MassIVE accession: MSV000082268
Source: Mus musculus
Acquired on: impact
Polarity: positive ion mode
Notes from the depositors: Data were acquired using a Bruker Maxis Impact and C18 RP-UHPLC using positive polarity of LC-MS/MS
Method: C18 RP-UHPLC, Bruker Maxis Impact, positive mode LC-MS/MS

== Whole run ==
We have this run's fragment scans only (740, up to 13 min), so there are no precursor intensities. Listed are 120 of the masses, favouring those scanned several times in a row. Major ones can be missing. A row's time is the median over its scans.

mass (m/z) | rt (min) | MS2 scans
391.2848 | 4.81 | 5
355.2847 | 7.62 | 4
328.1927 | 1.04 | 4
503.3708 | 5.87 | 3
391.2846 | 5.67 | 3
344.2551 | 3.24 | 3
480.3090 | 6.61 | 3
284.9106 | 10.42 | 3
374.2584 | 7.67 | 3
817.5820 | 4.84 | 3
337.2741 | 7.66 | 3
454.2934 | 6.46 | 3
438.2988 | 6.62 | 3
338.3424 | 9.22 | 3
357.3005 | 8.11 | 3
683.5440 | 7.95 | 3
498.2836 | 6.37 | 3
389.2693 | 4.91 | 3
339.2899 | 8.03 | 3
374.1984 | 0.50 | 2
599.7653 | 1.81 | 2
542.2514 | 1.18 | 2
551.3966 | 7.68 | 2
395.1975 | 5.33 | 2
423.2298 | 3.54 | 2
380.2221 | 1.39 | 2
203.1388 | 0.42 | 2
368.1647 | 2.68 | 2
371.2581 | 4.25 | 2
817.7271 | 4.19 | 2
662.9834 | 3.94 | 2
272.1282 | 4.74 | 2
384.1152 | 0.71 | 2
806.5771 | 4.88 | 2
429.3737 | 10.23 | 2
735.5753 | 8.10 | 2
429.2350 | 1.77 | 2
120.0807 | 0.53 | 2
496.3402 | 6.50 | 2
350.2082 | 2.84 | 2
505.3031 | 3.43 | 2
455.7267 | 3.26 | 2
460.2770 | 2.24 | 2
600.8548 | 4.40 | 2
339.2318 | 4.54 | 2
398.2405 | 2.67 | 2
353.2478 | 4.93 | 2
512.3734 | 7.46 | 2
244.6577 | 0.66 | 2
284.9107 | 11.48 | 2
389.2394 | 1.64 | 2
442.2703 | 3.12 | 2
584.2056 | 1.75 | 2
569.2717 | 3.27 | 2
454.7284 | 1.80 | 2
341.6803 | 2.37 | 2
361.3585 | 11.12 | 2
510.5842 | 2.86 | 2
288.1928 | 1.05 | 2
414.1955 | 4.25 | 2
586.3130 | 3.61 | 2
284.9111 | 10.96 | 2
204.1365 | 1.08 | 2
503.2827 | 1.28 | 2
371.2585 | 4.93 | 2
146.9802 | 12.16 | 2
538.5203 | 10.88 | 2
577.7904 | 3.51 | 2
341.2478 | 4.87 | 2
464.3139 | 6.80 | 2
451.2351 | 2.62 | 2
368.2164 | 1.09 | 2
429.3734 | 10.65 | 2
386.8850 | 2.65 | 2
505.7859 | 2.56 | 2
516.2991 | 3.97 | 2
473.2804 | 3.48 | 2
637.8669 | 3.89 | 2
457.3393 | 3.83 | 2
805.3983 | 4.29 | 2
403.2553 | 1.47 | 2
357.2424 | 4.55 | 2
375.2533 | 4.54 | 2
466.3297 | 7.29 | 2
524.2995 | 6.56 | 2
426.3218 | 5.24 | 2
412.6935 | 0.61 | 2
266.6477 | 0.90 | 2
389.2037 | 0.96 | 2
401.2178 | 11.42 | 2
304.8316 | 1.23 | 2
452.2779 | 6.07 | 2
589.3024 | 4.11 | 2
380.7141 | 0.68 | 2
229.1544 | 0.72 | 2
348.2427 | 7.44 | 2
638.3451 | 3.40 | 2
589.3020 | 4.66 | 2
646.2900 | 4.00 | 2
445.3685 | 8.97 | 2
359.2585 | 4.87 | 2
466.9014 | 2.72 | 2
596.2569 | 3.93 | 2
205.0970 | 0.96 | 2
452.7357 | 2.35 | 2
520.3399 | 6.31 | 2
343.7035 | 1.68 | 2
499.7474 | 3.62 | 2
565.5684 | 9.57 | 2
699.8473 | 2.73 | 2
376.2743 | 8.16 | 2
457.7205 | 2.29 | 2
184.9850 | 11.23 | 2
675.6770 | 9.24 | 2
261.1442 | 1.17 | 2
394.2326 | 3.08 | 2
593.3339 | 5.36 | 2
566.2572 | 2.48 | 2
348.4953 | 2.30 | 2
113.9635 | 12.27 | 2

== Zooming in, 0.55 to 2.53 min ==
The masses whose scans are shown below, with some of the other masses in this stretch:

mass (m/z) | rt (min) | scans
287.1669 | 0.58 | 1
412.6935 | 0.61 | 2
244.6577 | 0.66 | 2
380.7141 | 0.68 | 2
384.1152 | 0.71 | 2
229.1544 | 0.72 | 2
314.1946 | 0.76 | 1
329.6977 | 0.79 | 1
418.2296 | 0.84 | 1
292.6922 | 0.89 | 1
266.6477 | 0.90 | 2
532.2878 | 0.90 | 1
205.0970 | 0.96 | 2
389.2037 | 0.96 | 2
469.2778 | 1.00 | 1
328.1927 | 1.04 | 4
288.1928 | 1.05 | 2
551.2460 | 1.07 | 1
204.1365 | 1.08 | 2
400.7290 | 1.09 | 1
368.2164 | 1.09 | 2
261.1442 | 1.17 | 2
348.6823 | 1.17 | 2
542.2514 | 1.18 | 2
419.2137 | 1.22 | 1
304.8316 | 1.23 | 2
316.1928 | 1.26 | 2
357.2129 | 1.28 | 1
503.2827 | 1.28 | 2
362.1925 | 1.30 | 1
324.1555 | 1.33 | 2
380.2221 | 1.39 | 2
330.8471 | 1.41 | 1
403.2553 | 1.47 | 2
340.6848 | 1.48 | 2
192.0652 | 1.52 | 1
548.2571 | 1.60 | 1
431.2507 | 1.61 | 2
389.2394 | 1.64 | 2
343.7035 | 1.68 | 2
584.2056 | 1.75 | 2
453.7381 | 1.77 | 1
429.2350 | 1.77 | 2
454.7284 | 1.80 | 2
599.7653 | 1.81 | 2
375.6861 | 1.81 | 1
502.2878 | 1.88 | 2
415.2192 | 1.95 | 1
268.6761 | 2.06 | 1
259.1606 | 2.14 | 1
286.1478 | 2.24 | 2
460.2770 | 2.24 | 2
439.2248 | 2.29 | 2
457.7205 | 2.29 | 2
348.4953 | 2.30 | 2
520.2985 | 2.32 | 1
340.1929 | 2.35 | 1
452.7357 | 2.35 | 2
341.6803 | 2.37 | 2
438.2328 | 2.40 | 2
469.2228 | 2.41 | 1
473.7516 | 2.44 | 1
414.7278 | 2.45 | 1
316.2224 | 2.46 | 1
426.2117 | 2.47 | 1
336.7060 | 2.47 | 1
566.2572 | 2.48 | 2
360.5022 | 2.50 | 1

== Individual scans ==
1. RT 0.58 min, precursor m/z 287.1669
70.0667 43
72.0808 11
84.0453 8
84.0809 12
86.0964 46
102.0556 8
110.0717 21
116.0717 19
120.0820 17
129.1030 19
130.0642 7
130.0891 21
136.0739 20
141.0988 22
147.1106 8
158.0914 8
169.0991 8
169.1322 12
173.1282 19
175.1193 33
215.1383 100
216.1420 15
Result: Low-mass fragments fit 86.0964 C5H12N+, 84.0809 C5H10N+, 72.0808 C4H10N+. Possible markers: 86.0964 (leucine or isoleucine immonium). Formula: undetermined. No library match.

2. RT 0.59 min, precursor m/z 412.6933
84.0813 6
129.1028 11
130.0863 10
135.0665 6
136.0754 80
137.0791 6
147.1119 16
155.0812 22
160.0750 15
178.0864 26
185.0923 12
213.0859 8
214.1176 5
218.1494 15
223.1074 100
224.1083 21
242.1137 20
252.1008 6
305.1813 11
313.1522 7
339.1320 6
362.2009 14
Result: Low-mass fragments fit 155.0812 C7H11N2O2+, 136.0754 C8H10NO+, 135.0665 C6H7N4+, 130.0863 C6H12NO2+, 84.0813 C5H10N+. Possible markers: 136.0754 (tyrosine immonium). Formula: undetermined. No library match.

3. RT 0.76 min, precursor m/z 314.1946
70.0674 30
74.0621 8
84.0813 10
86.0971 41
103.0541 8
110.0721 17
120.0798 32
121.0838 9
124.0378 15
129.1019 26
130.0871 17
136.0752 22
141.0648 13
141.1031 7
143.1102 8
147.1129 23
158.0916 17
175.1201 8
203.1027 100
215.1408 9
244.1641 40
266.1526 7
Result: Low-mass fragments fit 147.1129 C6H15N2O2+, 103.0541 C8H7+, 84.0813 C5H10N+. Formula: undetermined. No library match.

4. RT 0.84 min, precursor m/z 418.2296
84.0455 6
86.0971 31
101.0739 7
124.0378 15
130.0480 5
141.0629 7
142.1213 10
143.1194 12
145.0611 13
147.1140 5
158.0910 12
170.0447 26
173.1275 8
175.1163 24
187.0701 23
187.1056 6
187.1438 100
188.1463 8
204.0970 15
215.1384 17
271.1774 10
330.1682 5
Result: Ion C17H32N5O7+, likely [M+H]+ of C17H31N5O7; structure open. Estimated probability 0.95.
Ranked candidates for C17H31N5O7 [M+H]+:
  CCC(C)C(NC(=O)C(N)C(C)O)C(=O)NC(CC(N)=O)C(=O)NC(C)C(=O)O (in silico) 4%
  CC(C)CC(NC(=O)C(N)C(C)O)C(=O)NC(CC(N)=O)C(=O)NC(C)C(=O)O (in silico) 4%
  CC(C)CC(N)C(=O)NC(C(=O)NC(CC(N)=O)C(=O)NC(C)C(=O)O)C(C)O (in silico) 3%
  not listed 89%
Assigned peaks:
  86.0971 C5H12N+
  124.0378 C4H4N4O+•
  145.0611 C5H9N2O3+
  170.0447 C7H8NO4+
  173.1275 C8H17N2O2+
  187.0701 C5H9N5O3+•
  187.1438 C9H19N2O2+
  204.0970 C7H14N3O4+
  215.1384 C10H19N2O3+

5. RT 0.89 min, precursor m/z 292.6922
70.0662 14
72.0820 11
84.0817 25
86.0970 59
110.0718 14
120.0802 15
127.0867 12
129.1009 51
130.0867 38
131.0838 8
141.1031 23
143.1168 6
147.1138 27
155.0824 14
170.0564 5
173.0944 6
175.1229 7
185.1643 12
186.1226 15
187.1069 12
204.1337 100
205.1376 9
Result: Low-mass fragments fit 86.0970 C5H12N+. Possible markers: 86.0970 (leucine or isoleucine immonium). Formula: undetermined. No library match.

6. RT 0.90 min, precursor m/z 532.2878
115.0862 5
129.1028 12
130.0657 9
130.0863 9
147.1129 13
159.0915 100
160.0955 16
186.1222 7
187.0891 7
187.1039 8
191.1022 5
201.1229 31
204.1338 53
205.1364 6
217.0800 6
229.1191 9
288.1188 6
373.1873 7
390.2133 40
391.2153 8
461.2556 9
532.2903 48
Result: Tentatively CC(N)C(=O)NC(C)C(=O)NC(Cc1c[nH]c2ccccc12)C(=O)NCC(=O)NC(CCCCN)C(=O)O or a related isomer (C25H37N7O6, [M+H]+). Estimated probability 0.67. Class: Polypeptides.
Assigned peaks:
  115.0862 C5H11N2O+
  130.0657 C9H8N+
  130.0863 C6H12NO2+
  147.1129 C6H15N2O2+
  159.0915 C10H11N2+
  191.1022 C7H15N2O4+
  201.1229 C9H17N2O3+
  204.1338 C8H18N3O3+
  288.1188 C11H18N3O6+
  373.1873 C19H25N4O4+ loss of C6H13N3O2
  390.2133 C19H28N5O4+ loss of C6H10N2O2
  532.2903 C25H38N7O6+ precursor

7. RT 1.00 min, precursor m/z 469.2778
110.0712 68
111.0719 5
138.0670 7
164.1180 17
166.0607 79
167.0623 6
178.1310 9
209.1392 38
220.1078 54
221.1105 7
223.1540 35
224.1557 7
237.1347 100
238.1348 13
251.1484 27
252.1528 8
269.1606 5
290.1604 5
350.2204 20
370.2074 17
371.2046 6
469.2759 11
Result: Ion C21H37N6O6+, likely [M+H]+ of C21H36N6O6; structure open. Estimated probability 0.99.
Ranked candidates for C21H36N6O6 [M+H]+:
  CCC(C)C(NC(=O)C(Cc1cnc[nH]1)NC(=O)C(N)C(C)C)C(=O)NC(C(=O)O)C(C)O (in silico) 11%
  CC(C)CC(NC(=O)C(Cc1cnc[nH]1)NC(=O)C(N)C(C)C)C(=O)NC(C(=O)O)C(C)O (in silico) 5%
  not listed 84%
Assigned peaks:
  110.0712 C5H8N3+
  138.0670 C6H8N3O+
  164.1180 C9H14N3+
  166.0607 C7H8N3O2+
  220.1078 C11H14N3O2+
  223.1540 C10H23O5+
  237.1347 C11H17N4O2+
  238.1348 C17H18O+•
  251.1484 C11H23O6+
  269.1606 C12H21N4O3+
  370.2074 C16H28N5O5+ loss of C5H9NO
  371.2046 C15H27N6O5+ loss of C6H10O
  469.2759 C21H37N6O6+ precursor

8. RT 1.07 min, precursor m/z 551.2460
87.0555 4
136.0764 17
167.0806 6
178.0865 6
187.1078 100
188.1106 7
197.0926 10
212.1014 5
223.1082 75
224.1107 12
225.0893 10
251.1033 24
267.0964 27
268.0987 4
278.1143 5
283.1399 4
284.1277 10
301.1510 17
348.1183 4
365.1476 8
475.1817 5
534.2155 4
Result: Ion C24H35N6O9+, likely [M+H]+ of C24H34N6O9; structure open. Estimated probability 0.98. Class: Polypeptides.
Ranked candidates for C24H34N6O9 [M+H]+:
  CC(NC(=O)C1CCCN1C(=O)C(CC(N)=O)NC(=O)C(Cc1ccc(O)cc1)NC(=O)C(N)CO)C(=O)O (in silico) 22%
  not listed 78%
Assigned peaks:
  136.0764 C8H10NO+
  167.0806 C8H11N2O2+
  178.0865 C10H12NO2+
  187.1078 C8H15N2O3+
  197.0926 C9H13N2O3+
  223.1082 C11H15N2O3+
  278.1143 C13H16N3O4+
  284.1277 C17H18NO3+
  301.1510 C12H21N4O5+
  475.1817 C22H27N4O8+ loss of C2H8N2O

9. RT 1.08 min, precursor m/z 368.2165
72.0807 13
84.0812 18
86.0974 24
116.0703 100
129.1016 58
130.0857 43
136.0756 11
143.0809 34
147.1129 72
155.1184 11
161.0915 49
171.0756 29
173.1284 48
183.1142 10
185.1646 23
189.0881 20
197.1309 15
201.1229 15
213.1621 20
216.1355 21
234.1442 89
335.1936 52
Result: Low-mass fragments fit 173.1284 C8H17N2O2+, 161.0915 C6H13N2O3+, 155.1184 C8H15N2O+, 147.1129 C6H15N2O2+, 143.0809 C6H11N2O2+, 136.0756 C8H10NO+, 116.0703 C5H10NO2+, 84.0812 C5H10N+, 72.0807 C4H10N+. Possible markers: 84.0812 (lysine or pipecolate immonium). Formula: undetermined. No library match.

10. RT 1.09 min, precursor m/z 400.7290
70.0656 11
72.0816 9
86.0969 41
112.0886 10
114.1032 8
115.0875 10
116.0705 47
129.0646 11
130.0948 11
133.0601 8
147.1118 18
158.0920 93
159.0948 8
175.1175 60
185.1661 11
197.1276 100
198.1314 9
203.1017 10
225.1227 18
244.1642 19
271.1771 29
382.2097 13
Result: Low-mass fragments fit 158.0920 C6H12N3O2+, 116.0705 C5H10NO2+, 86.0969 C5H12N+, 70.0656 C4H8N+. Possible markers: 86.0969 (leucine or isoleucine immonium). Formula: undetermined. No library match.

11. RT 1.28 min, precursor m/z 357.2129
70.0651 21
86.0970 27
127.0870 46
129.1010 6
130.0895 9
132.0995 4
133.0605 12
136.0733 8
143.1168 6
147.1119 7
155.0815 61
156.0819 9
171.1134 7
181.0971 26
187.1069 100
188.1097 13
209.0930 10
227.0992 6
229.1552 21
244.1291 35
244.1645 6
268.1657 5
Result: Ion C16H29N4O5+, likely [M+H]+ of C16H28N4O5; structure open. Estimated probability 0.96.
Assigned peaks:
  70.0651 C4H8N+
  86.0970 C5H12N+
  127.0870 C6H11N2O+
  133.0605 C4H9N2O3+
  147.1119 C6H15N2O2+
  155.0815 C7H11N2O2+
  171.1134 C8H15N2O2+ loss of C8H14N2O3
  181.0971 C9H13N2O2+ loss of C7H16N2O3
  187.1069 C8H15N2O3+ loss of C8H14N2O2
  209.0930 C10H13N2O3+ loss of C6H16N2O2
  229.1552 C11H21N2O3+ loss of C5H8N2O2
  244.1291 C10H18N3O4+ loss of C6H11NO
  244.1645 C11H22N3O3+ loss of C5H7NO2
  268.1657 C13H22N3O3+ loss of C3H7NO2

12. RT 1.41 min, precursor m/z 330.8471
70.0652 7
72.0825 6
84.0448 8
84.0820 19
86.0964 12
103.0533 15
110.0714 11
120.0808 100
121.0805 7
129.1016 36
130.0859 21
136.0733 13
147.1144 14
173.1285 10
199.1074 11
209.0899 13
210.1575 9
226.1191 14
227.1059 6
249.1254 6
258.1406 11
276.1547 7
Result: Low-mass fragments fit 130.0859 C6H12NO2+, 110.0714 C5H8N3+, 86.0964 C5H12N+, 84.0448 C4H6NO+, 70.0652 C4H8N+. Formula: undetermined. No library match.

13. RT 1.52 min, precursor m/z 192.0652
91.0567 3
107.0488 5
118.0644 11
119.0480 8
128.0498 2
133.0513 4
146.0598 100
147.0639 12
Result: Putatively 5-hydroxyindole-3-acetic acid (C10H9NO3, [M+H]+): O=C(O)Cc1c[nH]c2ccc(O)cc12.
Assigned peaks:
  118.0644 C8H8N+ loss of C2H2O3
  146.0598 C9H8NO+ loss of CH2O2

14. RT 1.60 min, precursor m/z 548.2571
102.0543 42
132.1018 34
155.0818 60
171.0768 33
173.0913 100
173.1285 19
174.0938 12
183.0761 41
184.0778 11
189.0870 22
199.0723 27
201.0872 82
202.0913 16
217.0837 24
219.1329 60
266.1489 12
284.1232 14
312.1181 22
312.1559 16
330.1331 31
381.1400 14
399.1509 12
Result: Ion C22H38N5O11+, likely [M+H]+ of C22H37N5O11; structure open. Estimated probability 0.97. Class: Polypeptides.
Assigned peaks:
  102.0543 C4H8NO2+
  132.1018 C6H14NO2+
  155.0818 C7H11N2O2+
  171.0768 C7H11N2O3+
  173.0913 C7H13N2O3+
  173.1285 C8H17N2O2+
  183.0761 C8H11N2O3+
  189.0870 C7H13N2O4+
  201.0872 C8H13N2O4+
  217.0837 C11H11N3O2+•
  266.1489 C13H20N3O3+
  284.1232 C12H18N3O5+
  312.1181 C13H18N3O6+
  312.1559 C14H22N3O5+
  381.1400 C15H25O11+ loss of C7H13N5
  399.1509 C16H23N4O8+ loss of C6H15NO3

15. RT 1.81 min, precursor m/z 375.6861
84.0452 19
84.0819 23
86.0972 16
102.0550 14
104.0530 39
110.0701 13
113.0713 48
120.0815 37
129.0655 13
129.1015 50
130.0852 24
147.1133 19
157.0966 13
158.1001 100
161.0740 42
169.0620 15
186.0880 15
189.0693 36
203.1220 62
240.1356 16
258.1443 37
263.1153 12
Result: Low-mass fragments fit 147.1133 C6H15N2O2+, 129.0655 C5H9N2O2+, 113.0713 C5H9N2O+, 102.0550 C4H8NO2+. Formula: undetermined. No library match.

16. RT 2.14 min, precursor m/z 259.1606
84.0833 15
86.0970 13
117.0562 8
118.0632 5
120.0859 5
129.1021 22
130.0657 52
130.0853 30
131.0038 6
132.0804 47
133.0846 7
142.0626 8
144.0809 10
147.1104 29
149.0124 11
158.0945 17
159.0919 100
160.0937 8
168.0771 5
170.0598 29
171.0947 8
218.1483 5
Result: Low-mass fragments fit 86.0970 C5H12N+. Formula: undetermined. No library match.

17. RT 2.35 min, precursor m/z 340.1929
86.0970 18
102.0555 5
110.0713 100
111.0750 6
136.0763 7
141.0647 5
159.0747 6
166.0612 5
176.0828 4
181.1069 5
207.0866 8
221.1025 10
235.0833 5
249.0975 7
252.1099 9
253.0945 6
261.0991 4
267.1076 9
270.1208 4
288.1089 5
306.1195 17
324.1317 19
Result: Low-mass fragments fit 110.0713 C5H8N3+, 86.0970 C5H12N+. Possible markers: 110.0713 (histidine immonium), 86.0970 (leucine or isoleucine immonium). Formula: undetermined. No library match.

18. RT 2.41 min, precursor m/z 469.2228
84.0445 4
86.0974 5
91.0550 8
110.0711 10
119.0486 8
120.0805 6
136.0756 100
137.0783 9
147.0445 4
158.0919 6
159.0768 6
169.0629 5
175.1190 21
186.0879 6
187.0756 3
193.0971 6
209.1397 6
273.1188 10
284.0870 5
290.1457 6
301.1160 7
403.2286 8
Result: Low-mass fragments fit 159.0768 C6H11N2O3+, 158.0919 C6H12N3O2+, 136.0756 C8H10NO+, 110.0711 C5H8N3+. Possible markers: 136.0756 (tyrosine immonium). Formula: undetermined. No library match.

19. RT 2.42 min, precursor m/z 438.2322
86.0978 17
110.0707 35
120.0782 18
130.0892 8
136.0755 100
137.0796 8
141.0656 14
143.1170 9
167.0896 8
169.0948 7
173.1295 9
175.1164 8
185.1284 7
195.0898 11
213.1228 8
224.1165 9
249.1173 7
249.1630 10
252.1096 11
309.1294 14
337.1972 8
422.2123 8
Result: Low-mass fragments fit 141.0656 C6H9N2O2+, 136.0755 C8H10NO+, 110.0707 C5H8N3+. Possible markers: 136.0755 (tyrosine immonium), 110.0707 (histidine immonium). Formula: undetermined. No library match.

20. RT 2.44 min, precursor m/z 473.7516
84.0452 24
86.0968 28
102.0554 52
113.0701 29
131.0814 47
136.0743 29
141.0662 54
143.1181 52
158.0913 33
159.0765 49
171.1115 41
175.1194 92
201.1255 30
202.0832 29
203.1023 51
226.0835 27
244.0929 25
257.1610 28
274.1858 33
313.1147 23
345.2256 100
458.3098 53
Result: Low-mass fragments fit 159.0765 C6H11N2O3+, 143.1181 C7H15N2O+, 141.0662 C6H9N2O2+, 131.0814 C5H11N2O2+, 102.0554 C4H8NO2+, 86.0968 C5H12N+. Possible markers: 86.0968 (leucine or isoleucine immonium). Formula: undetermined. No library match.

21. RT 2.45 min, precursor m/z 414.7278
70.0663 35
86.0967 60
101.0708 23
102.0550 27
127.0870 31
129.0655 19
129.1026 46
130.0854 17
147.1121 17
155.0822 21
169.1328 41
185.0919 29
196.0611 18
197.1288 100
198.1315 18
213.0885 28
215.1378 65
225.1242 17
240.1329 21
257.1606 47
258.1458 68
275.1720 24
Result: Low-mass fragments fit 129.0655 C5H9N2O2+, 127.0870 C6H11N2O+, 102.0550 C4H8NO2+, 101.0708 C4H9N2O+, 86.0967 C5H12N+. Possible markers: 86.0967 (leucine or isoleucine immonium). Formula: undetermined. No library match.

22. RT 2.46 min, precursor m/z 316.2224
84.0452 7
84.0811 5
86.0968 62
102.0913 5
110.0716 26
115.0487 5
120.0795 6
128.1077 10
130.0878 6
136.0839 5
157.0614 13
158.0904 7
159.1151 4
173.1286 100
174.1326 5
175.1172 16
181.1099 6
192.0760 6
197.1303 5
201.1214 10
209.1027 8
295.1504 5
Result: Ion C15H30N3O4+, likely [M+H]+ of C15H29N3O4; structure open. This scan alone may not settle the call. Estimated probability 0.80.
Assigned peaks:
  84.0452 C4H6NO+
  84.0811 C5H10N+
  86.0968 C5H12N+
  102.0913 C5H12NO+
  110.0716 C5H8N3+
  128.1077 C7H14NO+ loss of C8H16N2O3
  157.0614 C6H9N2O3+ loss of C9H21NO
  173.1286 C8H17N2O2+ loss of C7H13NO2

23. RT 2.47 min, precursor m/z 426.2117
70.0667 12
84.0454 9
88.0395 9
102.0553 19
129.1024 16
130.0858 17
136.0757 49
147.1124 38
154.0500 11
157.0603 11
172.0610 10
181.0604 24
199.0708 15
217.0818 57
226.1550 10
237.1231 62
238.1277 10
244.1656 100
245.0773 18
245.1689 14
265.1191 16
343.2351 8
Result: Low-mass fragments fit 157.0603 C6H9N2O3+, 154.0500 C7H8NO3+, 147.1124 C6H15N2O2+, 136.0757 C8H10NO+, 102.0553 C4H8NO2+, 88.0395 C3H6NO2+. Possible markers: 136.0757 (tyrosine immonium). Formula: undetermined. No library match.

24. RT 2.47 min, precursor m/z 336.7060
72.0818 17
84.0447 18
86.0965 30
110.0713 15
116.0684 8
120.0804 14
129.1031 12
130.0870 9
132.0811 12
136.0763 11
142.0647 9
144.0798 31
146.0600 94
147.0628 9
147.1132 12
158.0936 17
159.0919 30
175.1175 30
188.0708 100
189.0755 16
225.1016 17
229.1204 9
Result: Low-mass fragments fit 136.0763 C8H10NO+, 132.0811 C9H10N+, 110.0713 C5H8N3+, 86.0965 C5H12N+, 84.0447 C4H6NO+. Possible markers: 86.0965 (leucine or isoleucine immonium), 84.0447 (glutamate or glutamine fragment). Formula: undetermined. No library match.

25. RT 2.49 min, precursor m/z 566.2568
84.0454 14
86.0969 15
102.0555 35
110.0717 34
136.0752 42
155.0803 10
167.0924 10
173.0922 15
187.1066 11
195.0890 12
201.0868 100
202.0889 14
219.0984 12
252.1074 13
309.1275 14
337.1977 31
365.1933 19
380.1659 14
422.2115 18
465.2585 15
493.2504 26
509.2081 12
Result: Ion formula probably C24H36N7O9+. Estimated probability 0.58.
Assigned peaks:
  86.0969 C5H12N+
  102.0555 C4H8NO2+
  110.0717 C5H8N3+
  136.0752 C8H10NO+
  155.0803 C5H9N5O+•
  167.0924 C7H11N4O+
  173.0922 C7H13N2O3+
  195.0890 C10H13NO3+•
  201.0868 C8H13N2O4+
  252.1074 C9H18NO7+
  380.1659 C14H26N3O9+ loss of C10H10N4
  465.2585 C22H35N5O6+•

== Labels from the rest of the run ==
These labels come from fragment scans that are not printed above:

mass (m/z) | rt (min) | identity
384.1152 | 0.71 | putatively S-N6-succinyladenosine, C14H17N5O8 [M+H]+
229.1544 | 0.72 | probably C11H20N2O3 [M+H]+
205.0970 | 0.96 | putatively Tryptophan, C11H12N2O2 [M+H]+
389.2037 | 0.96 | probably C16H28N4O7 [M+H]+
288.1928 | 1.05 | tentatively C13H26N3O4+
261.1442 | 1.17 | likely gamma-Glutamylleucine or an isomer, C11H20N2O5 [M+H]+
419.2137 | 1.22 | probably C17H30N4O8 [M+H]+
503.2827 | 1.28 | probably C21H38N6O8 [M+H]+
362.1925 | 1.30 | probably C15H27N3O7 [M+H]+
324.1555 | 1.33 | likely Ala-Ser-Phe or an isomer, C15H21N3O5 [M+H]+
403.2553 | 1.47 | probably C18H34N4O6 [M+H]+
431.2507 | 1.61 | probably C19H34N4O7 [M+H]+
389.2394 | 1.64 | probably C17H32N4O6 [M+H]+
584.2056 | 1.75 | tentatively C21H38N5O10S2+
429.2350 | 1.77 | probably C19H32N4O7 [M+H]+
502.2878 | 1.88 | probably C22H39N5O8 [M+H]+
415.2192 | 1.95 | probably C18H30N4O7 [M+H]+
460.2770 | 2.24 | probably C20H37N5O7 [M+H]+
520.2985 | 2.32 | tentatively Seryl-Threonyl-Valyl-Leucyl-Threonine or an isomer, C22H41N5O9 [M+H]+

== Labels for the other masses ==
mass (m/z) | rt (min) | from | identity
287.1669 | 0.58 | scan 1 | unknown
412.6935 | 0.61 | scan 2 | unknown
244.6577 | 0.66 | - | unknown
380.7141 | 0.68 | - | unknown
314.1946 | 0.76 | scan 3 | unknown
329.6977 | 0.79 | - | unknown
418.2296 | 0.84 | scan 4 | probably C17H31N5O7 [M+H]+
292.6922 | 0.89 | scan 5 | unknown
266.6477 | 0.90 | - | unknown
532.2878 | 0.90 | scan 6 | tentatively CC(N)C(=O)NC(C)C(=O)NC(Cc1c[nH]c2ccccc12)C(=O)NCC(=O)NC(CCCCN)C(=O)O or an isomer, C25H37N7O6 [M+H]+
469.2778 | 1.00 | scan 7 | probably C21H36N6O6 [M+H]+
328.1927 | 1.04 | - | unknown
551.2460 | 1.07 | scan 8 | probably C24H34N6O9 [M+H]+
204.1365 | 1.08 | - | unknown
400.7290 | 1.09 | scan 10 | unknown
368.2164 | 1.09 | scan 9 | unknown
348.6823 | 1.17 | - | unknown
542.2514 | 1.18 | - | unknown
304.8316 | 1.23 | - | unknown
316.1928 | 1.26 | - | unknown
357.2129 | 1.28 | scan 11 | probably C16H28N4O5 [M+H]+
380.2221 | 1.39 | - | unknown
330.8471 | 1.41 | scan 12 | unknown
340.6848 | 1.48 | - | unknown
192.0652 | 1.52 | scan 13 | putatively 5-hydroxyindole-3-acetic acid, C10H9NO3 [M+H]+
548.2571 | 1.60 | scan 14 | probably C22H37N5O11 [M+H]+
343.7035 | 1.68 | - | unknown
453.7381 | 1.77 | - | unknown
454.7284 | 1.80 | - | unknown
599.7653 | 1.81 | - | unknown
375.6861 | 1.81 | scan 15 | unknown
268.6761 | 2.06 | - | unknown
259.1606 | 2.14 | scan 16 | unknown
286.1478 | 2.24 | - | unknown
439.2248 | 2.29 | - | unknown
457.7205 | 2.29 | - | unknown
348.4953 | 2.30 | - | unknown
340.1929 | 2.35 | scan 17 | unknown
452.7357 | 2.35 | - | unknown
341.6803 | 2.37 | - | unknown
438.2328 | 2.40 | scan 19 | unknown
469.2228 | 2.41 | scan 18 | unknown
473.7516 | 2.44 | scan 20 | unknown
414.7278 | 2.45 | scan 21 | unknown
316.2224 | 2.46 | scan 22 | probably C15H29N3O4 [M+H]+
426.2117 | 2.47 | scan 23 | unknown
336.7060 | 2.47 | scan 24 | unknown
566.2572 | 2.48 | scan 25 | tentatively C24H36N7O9+
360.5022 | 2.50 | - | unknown